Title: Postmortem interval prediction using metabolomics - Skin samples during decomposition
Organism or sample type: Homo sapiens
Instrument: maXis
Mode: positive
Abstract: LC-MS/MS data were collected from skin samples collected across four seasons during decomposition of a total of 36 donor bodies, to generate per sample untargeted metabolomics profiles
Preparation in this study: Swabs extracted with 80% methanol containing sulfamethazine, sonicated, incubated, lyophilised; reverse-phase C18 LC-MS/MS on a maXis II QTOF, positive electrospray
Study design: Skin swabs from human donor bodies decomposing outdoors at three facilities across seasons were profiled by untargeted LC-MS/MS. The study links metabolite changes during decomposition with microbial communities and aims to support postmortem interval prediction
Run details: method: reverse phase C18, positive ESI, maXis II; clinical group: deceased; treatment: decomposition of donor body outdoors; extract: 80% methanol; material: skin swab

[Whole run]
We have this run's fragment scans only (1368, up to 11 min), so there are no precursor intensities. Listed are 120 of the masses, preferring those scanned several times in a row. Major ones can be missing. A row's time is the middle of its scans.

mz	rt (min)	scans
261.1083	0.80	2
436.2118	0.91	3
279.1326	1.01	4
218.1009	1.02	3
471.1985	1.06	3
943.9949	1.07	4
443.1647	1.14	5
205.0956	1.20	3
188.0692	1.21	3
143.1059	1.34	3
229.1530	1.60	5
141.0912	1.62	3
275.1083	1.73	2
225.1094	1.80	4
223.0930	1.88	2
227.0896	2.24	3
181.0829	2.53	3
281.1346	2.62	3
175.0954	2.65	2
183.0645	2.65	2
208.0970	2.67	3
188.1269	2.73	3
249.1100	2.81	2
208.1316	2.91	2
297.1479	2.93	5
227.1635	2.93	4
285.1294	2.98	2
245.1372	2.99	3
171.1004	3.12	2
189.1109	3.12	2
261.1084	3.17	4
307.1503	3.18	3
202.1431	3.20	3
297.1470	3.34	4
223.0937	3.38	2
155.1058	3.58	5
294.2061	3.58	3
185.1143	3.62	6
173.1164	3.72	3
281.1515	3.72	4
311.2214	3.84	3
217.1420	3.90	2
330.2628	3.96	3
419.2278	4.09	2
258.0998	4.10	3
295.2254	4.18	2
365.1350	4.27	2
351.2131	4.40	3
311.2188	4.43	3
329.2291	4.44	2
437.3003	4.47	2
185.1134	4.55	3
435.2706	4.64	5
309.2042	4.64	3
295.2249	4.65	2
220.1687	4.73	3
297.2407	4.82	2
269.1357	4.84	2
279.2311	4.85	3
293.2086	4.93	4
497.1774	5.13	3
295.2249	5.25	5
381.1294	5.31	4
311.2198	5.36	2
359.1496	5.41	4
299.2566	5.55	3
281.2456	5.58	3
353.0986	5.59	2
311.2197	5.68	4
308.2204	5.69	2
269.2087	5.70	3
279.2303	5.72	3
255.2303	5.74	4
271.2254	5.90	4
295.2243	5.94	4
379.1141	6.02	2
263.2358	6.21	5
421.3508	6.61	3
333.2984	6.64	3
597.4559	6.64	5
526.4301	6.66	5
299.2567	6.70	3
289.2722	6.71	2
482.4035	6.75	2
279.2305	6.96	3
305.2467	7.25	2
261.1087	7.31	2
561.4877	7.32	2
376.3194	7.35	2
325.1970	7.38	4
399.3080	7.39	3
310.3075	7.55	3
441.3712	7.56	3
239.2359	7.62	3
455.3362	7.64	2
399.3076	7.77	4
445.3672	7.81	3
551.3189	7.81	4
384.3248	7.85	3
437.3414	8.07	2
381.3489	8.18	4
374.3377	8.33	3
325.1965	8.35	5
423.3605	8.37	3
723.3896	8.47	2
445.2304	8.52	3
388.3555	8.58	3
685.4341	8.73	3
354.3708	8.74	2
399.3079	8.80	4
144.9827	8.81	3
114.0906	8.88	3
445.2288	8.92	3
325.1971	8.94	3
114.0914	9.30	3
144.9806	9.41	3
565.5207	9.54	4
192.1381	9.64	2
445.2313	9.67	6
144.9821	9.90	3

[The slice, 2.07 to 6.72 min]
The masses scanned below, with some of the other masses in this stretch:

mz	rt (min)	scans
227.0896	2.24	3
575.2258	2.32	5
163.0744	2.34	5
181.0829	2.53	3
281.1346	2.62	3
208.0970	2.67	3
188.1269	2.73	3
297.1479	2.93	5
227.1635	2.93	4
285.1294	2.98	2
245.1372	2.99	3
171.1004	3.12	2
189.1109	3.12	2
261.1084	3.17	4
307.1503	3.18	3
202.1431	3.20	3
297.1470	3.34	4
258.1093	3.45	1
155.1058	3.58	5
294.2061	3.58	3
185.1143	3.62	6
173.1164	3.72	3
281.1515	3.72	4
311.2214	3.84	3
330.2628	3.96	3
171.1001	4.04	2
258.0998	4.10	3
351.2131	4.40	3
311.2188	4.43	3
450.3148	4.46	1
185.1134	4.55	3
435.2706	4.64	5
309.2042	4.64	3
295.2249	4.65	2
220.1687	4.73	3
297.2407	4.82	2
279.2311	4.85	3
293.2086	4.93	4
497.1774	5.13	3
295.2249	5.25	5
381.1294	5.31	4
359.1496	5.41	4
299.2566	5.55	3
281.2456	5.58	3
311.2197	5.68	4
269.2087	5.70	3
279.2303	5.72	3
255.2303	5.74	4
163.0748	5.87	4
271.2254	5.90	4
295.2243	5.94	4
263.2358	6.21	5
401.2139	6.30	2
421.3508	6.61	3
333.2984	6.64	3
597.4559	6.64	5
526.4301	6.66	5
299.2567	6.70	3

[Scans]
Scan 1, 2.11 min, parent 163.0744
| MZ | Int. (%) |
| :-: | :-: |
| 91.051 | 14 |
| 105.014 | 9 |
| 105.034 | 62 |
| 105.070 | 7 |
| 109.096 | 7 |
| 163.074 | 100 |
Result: Ion formula C10H11O2+; adduct and structure open. May be an in-source fragment. Estimated probability 1.00.

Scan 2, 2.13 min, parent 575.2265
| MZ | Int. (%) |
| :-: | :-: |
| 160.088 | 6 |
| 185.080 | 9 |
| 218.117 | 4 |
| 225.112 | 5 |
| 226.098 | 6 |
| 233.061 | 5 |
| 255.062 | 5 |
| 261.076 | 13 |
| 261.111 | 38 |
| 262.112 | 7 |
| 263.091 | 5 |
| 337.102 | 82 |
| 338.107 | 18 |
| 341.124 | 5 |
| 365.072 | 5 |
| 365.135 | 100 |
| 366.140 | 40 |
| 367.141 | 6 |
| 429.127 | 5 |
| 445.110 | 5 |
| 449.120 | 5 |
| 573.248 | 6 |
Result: C31H36NaO9+; most likely C31H36O9 as [M+Na]+. No structure assigned. Estimated probability 0.75.

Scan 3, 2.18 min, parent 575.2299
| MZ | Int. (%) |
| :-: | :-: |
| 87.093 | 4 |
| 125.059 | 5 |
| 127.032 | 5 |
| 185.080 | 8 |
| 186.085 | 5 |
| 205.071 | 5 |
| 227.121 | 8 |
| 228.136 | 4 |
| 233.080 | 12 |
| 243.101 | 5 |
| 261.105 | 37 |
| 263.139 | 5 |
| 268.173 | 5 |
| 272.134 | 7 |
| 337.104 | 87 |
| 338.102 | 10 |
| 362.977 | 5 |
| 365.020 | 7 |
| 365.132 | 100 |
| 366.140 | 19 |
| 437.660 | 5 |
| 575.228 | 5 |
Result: Ion formula probably C31H36NaO9+. A better scan would help confirm this. Estimated probability 0.67.

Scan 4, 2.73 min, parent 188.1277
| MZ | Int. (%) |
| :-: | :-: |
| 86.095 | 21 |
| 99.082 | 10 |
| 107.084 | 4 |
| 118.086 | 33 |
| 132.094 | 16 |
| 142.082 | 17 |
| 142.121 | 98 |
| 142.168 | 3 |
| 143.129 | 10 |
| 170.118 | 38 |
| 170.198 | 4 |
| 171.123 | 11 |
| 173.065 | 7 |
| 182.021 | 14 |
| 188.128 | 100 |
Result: Assigned product ions: 170.118 C9H16NO2+, 142.121 C8H16NO+, 118.086 C5H12NO2+, 99.082 C6H11O+, 86.095 C5H12N+. C9H18NO3+; most likely C9H17NO3 as [M+H]+. No structure assigned. Estimated probability 0.92.

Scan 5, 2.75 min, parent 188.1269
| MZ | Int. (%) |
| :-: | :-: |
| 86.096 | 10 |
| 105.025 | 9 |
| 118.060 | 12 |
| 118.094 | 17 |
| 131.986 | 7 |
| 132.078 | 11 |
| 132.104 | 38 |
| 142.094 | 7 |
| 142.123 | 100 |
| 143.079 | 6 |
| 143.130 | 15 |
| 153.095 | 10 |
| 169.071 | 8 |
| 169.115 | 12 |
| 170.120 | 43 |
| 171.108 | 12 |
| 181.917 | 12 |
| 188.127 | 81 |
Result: C9H18NO3+; most likely C9H17NO3 as [M+H]+. No structure assigned. Estimated probability 0.94.

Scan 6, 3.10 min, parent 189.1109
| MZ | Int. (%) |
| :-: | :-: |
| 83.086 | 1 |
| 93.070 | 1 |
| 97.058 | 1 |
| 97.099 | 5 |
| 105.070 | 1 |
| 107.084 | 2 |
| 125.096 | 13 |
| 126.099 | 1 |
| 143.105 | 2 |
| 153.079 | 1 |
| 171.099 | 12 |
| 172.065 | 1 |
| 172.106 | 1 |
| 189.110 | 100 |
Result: Peaks explained: 143.105 C8H15O2+, 125.096 C8H13O+, 107.084 C8H11+, 97.099 C7H13+, 83.086 C6H11+. Neutral formula C9H16O4 ([M+H]+); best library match Azelaic acid, SMILES O=C(O)CCCCCCCC(=O)O. In shorthand, FA 9:1;O2. (Lipids and lipid-like molecules > Fatty Acyls)

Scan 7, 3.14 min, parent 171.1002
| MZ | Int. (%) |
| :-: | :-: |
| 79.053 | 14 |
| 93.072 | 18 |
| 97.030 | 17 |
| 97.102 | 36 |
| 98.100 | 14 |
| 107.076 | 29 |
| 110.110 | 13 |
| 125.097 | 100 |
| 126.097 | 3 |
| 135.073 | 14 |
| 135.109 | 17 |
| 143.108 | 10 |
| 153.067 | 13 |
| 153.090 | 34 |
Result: Comes out with scan 6, and together they fit one molecule, C9H16O4, as [M+H]+ there and [M+H-H2O]+ here. That would make the ion C9H15O3+.

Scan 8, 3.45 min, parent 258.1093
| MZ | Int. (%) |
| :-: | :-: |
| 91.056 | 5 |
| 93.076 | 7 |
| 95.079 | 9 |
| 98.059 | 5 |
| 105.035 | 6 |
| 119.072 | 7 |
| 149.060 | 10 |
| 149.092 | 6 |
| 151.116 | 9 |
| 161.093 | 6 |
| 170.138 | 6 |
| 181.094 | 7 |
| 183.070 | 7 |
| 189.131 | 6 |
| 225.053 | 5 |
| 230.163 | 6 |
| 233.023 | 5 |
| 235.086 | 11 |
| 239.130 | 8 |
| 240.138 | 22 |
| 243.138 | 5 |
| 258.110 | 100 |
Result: Ion formula probably C13H17NNaO3+. Another ion of the same compound would help confirm this.

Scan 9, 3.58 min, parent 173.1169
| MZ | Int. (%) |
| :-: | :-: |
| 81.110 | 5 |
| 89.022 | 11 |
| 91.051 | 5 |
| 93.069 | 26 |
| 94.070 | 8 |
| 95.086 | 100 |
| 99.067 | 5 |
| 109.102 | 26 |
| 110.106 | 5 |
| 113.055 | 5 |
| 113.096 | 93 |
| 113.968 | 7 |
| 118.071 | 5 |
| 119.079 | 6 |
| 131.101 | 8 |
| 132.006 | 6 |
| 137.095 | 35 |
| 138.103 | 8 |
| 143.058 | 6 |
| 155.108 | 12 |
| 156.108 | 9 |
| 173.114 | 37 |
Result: Ion formula C9H17O3+; adduct and structure open. Estimated probability 1.00.

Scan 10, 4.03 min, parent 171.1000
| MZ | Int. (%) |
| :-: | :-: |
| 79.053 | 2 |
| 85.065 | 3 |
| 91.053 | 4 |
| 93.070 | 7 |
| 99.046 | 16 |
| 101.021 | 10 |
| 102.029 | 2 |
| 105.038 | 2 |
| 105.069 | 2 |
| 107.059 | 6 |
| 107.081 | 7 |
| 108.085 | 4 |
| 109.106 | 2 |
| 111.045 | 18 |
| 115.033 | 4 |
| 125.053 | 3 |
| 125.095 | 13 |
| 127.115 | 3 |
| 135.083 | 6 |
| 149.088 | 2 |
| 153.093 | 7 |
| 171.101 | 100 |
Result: C9H15O3+; most likely C9H14O3 as [M+H]+. No structure assigned. Estimated probability 0.92.

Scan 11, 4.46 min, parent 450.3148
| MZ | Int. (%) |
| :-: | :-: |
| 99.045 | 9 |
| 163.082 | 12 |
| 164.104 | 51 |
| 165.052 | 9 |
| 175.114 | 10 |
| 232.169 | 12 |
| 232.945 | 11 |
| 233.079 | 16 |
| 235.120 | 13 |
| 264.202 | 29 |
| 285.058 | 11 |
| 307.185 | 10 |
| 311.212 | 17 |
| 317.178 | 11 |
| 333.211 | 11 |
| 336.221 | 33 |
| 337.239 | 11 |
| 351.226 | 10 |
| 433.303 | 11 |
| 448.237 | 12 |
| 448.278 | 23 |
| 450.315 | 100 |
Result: Formula: undetermined. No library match.

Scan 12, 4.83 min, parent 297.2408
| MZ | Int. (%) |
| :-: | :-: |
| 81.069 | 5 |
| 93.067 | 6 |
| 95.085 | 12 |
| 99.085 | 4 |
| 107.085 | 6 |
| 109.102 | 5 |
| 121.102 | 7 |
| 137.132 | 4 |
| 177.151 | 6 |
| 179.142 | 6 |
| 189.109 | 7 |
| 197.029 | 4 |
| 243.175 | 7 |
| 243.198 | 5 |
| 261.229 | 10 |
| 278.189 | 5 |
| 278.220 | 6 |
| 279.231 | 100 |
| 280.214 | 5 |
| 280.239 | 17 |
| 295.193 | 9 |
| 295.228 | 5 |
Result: Ion formula C18H33O3+; adduct and structure open. Estimated probability 0.99.

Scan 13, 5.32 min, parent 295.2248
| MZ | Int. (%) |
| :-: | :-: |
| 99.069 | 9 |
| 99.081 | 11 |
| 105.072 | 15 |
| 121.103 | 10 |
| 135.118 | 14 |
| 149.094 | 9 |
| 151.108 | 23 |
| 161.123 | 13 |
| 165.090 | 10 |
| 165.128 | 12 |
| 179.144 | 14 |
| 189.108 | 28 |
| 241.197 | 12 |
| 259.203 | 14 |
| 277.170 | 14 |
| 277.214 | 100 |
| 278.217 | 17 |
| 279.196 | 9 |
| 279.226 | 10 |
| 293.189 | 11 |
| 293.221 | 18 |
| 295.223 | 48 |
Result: Peaks explained: 277.214 C18H29O2+, 135.118 C10H15+. Ion formula C18H31O3+; adduct and structure open. Estimated probability 0.90.

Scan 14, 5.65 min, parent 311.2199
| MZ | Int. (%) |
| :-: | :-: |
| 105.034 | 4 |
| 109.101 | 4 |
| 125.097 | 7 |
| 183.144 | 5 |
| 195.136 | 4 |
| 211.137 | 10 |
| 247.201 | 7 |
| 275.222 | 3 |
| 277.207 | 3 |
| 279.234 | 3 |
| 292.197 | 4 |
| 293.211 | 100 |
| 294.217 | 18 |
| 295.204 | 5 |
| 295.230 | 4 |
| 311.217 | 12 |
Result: Ion formula C18H31O4+; adduct and structure open. Estimated probability 0.94.

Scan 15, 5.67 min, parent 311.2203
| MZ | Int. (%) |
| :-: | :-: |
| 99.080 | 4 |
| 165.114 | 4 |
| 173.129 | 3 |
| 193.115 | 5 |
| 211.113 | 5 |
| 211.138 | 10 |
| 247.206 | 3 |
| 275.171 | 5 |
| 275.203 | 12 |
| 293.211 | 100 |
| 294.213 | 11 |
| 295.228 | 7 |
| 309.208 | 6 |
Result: Peaks explained: 293.211 C18H29O3+, 275.203 C18H27O2+, 165.114 C7H17O4+, 99.080 C6H11O+. C18H31O4+; most likely C18H30O4 as [M+H]+. No structure assigned. Estimated probability 0.96.

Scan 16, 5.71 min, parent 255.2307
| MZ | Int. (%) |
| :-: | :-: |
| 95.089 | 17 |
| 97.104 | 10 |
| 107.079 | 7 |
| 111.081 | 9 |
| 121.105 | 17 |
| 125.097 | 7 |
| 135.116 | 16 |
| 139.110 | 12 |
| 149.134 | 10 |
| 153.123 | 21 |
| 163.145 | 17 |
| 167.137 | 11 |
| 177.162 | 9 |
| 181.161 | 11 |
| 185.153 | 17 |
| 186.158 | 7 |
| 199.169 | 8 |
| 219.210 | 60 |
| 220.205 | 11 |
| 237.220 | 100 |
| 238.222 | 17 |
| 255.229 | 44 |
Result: Assigned product ions: 237.220 C16H29O+, 219.210 C16H27+. Ion formula C16H31O2+; adduct and structure open. Estimated probability 1.00.

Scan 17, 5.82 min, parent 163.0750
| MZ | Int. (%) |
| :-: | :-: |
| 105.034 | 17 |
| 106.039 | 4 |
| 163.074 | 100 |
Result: Ion formula C10H11O2+; adduct and structure open. Estimated probability 1.00.
Chance of each structure: Allyl benzoate, C=CCOC(=O)c1ccccc1 as [M+H]+ (0.38); Benzoylacetone, CC(=O)CC(=O)c1ccccc1 as [M+H]+ (0.11); 3-hydroxypropyl benzoate, O=C(OCCCO)c1ccccc1 as [M+H-H2O]+ (0.06); other (0.45)

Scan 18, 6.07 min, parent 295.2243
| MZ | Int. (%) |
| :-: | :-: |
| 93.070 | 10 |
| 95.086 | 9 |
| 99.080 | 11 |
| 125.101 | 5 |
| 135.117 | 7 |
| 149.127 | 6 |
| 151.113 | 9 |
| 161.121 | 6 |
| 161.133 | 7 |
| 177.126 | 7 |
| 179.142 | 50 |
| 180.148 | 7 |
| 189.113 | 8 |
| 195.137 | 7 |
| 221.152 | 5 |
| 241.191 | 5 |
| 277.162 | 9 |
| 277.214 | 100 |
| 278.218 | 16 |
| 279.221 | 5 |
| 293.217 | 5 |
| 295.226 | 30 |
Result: Fragment formulas: 277.214 C18H29O2+, 179.142 C12H19O+, 151.113 C10H15O+, 99.080 C6H11O+, 95.086 C7H11+, 93.070 C7H9+. C18H31O3+; most likely C18H30O3 as [M+H]+. No structure assigned. Estimated probability 0.91.

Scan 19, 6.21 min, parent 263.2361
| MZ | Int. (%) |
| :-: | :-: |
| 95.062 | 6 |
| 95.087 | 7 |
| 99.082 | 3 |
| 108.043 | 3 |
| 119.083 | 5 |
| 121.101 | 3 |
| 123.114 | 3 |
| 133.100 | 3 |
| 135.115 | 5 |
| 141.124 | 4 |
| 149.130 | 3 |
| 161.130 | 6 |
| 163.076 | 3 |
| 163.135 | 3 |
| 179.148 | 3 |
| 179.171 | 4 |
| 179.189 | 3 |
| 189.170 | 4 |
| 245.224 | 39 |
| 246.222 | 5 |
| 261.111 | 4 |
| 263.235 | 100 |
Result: Ion formula C18H31O+; adduct and structure open. Estimated probability 0.97.

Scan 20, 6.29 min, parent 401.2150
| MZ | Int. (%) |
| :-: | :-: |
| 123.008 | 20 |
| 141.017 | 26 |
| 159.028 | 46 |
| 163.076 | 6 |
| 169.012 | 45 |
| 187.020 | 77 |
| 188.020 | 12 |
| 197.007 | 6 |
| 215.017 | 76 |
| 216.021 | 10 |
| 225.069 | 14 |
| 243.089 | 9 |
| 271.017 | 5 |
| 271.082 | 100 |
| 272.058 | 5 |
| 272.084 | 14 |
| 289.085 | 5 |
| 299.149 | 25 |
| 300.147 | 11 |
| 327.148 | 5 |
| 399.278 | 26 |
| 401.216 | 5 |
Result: C20H33O8+; most likely C20H32O8 as [M+H]+. No structure assigned. Estimated probability 0.96. Class: Carboxylic acids and derivatives.

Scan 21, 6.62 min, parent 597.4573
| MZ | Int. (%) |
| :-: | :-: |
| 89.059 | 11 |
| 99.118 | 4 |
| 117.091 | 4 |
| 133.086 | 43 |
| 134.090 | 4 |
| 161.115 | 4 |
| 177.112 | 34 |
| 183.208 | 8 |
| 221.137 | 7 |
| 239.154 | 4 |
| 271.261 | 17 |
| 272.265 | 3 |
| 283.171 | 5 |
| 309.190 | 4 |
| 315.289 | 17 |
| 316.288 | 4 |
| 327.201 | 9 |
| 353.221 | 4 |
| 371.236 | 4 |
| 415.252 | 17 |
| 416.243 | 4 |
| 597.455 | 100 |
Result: Assigned product ions: 415.252 C18H39O10+, 315.289 C19H39O3+, 271.261 C17H35O2+, 177.112 C8H17O4+, 133.086 C6H13O3+, 89.059 C4H9O2+. C31H65O10+; most likely C31H64O10 as [M+H]+. No structure assigned. Estimated probability 0.92.
Chance of each structure for C31H64O10 [M+H]+: CCCCCCCCCCCCCOCCOCCOCCOCCOCCOCCOCCOCCOCCO (0.16); CC(C)CCCCCCCCCCOCCOCCOCCOCCOCCOCCOCCOCCOCCO (0.05); other (0.79)

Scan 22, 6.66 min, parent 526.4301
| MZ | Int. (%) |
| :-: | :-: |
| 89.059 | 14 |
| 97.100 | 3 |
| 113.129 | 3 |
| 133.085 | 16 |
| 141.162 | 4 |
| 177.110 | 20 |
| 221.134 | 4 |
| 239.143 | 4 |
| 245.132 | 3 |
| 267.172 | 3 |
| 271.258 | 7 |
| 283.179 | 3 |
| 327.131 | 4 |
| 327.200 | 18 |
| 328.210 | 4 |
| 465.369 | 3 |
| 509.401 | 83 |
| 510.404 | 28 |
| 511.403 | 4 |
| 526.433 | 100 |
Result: Ion formula C27H60NO8+; adduct and structure open. Estimated probability 0.98. Class: Organooxygen compounds.

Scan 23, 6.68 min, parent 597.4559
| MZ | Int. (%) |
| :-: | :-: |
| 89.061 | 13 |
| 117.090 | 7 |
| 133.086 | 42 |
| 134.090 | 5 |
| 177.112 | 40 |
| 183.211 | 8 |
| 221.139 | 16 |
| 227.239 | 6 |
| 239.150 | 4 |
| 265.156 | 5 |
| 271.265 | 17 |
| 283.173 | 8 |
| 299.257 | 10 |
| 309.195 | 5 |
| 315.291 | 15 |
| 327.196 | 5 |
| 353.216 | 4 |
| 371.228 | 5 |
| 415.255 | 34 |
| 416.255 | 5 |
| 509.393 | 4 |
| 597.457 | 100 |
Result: C31H65O10+; most likely C31H64O10 as [M+H]+. No structure assigned. Estimated probability 0.94. Class: Organooxygen compounds.
Chance of each structure for C31H64O10 [M+H]+: CCCCCCCCCCCCCOCCOCCOCCOCCOCCOCCOCCOCCOCCO (0.16); CC(C)CCCCCCCCCCOCCOCCOCCOCCOCCOCCOCCOCCOCCO (0.05); other (0.79)

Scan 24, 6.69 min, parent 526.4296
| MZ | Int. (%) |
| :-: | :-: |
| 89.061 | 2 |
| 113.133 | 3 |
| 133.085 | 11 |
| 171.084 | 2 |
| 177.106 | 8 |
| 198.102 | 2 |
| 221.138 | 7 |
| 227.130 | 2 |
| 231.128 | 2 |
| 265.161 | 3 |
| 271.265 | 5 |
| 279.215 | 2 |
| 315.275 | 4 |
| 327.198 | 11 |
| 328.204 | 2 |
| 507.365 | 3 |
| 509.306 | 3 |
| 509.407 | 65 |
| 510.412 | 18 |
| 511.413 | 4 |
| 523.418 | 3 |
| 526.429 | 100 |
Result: Fragments: 509.407 C27H57O8+, 327.198 C14H31O8+, 271.265 C17H35O2+, 113.133 C8H17+. C27H60NO8+; most likely C27H56O8 as [M+NH4]+. No structure assigned. Estimated probability 0.93. Class: Organooxygen compounds.
Chance of each structure for C27H56O8 [M+NH4]+: CC(C)CCCCCCCCCCOCCOCCOCCOCCOCCOCCOCCO (0.16); CCCCCCCCCCCCCOCCOCCOCCOCCOCCOCCOCCO (0.13); other (0.71)

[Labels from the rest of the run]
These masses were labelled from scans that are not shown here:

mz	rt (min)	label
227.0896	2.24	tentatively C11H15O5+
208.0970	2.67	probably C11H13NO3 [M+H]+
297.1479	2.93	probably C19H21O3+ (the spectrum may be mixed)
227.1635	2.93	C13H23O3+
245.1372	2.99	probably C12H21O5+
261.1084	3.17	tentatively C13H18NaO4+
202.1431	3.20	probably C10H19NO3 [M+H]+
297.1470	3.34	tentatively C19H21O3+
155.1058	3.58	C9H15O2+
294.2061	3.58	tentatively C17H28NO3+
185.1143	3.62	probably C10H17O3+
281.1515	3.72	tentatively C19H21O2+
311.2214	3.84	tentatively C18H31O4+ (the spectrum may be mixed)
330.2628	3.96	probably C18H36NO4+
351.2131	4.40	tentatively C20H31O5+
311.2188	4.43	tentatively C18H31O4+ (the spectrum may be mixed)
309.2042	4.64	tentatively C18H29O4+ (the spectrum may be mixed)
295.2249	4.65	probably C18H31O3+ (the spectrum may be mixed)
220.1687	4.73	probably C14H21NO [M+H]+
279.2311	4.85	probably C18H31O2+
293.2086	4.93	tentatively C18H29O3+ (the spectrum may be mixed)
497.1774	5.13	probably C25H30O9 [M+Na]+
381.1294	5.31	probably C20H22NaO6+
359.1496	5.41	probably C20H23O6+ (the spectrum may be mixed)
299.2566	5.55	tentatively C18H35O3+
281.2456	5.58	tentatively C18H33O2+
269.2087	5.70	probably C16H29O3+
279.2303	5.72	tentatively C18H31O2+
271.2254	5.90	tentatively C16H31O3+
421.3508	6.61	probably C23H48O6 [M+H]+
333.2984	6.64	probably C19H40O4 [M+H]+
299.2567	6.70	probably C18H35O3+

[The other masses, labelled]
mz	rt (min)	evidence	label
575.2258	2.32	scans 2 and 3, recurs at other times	probably C31H36O9 [M+Na]+ (perhaps background, or a peak's tail)
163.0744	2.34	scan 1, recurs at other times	C10H11O2+ (perhaps background, or a peak's tail)
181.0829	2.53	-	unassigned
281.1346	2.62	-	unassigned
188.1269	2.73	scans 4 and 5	probably C9H17NO3 [M+H]+
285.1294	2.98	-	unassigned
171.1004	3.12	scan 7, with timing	probably [M+H-H2O]+ of the molecule that gives 189.1109 (putatively Azelaic acid)
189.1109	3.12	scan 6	putatively Azelaic acid, C9H16O4 [M+H]+
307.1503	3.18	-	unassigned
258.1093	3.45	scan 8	tentatively C13H17NNaO3+
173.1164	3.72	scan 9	C9H17O3+
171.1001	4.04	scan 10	probably C9H14O3 [M+H]+
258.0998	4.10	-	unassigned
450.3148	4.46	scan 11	unassigned
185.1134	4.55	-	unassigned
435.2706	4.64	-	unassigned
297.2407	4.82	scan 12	C18H33O3+
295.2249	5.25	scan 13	C18H31O3+
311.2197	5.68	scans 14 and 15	probably C18H30O4 [M+H]+
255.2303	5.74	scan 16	C16H31O2+
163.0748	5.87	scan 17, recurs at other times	C10H11O2+ (perhaps background, or a peak's tail)
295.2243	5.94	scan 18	probably C18H30O3 [M+H]+
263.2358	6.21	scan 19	C18H31O+
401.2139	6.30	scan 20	probably C20H32O8 [M+H]+
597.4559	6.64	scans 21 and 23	probably C31H64O10 [M+H]+
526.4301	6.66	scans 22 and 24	probably C27H56O8 [M+NH4]+, in a PEG-type series, so probably a contaminant

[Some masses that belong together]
- At 3.12 min, 2 masses probably come from one molecule, putatively Azelaic acid (C9H16O4): 189.1109 [M+H]+ and 171.1004 [M+H-H2O]+.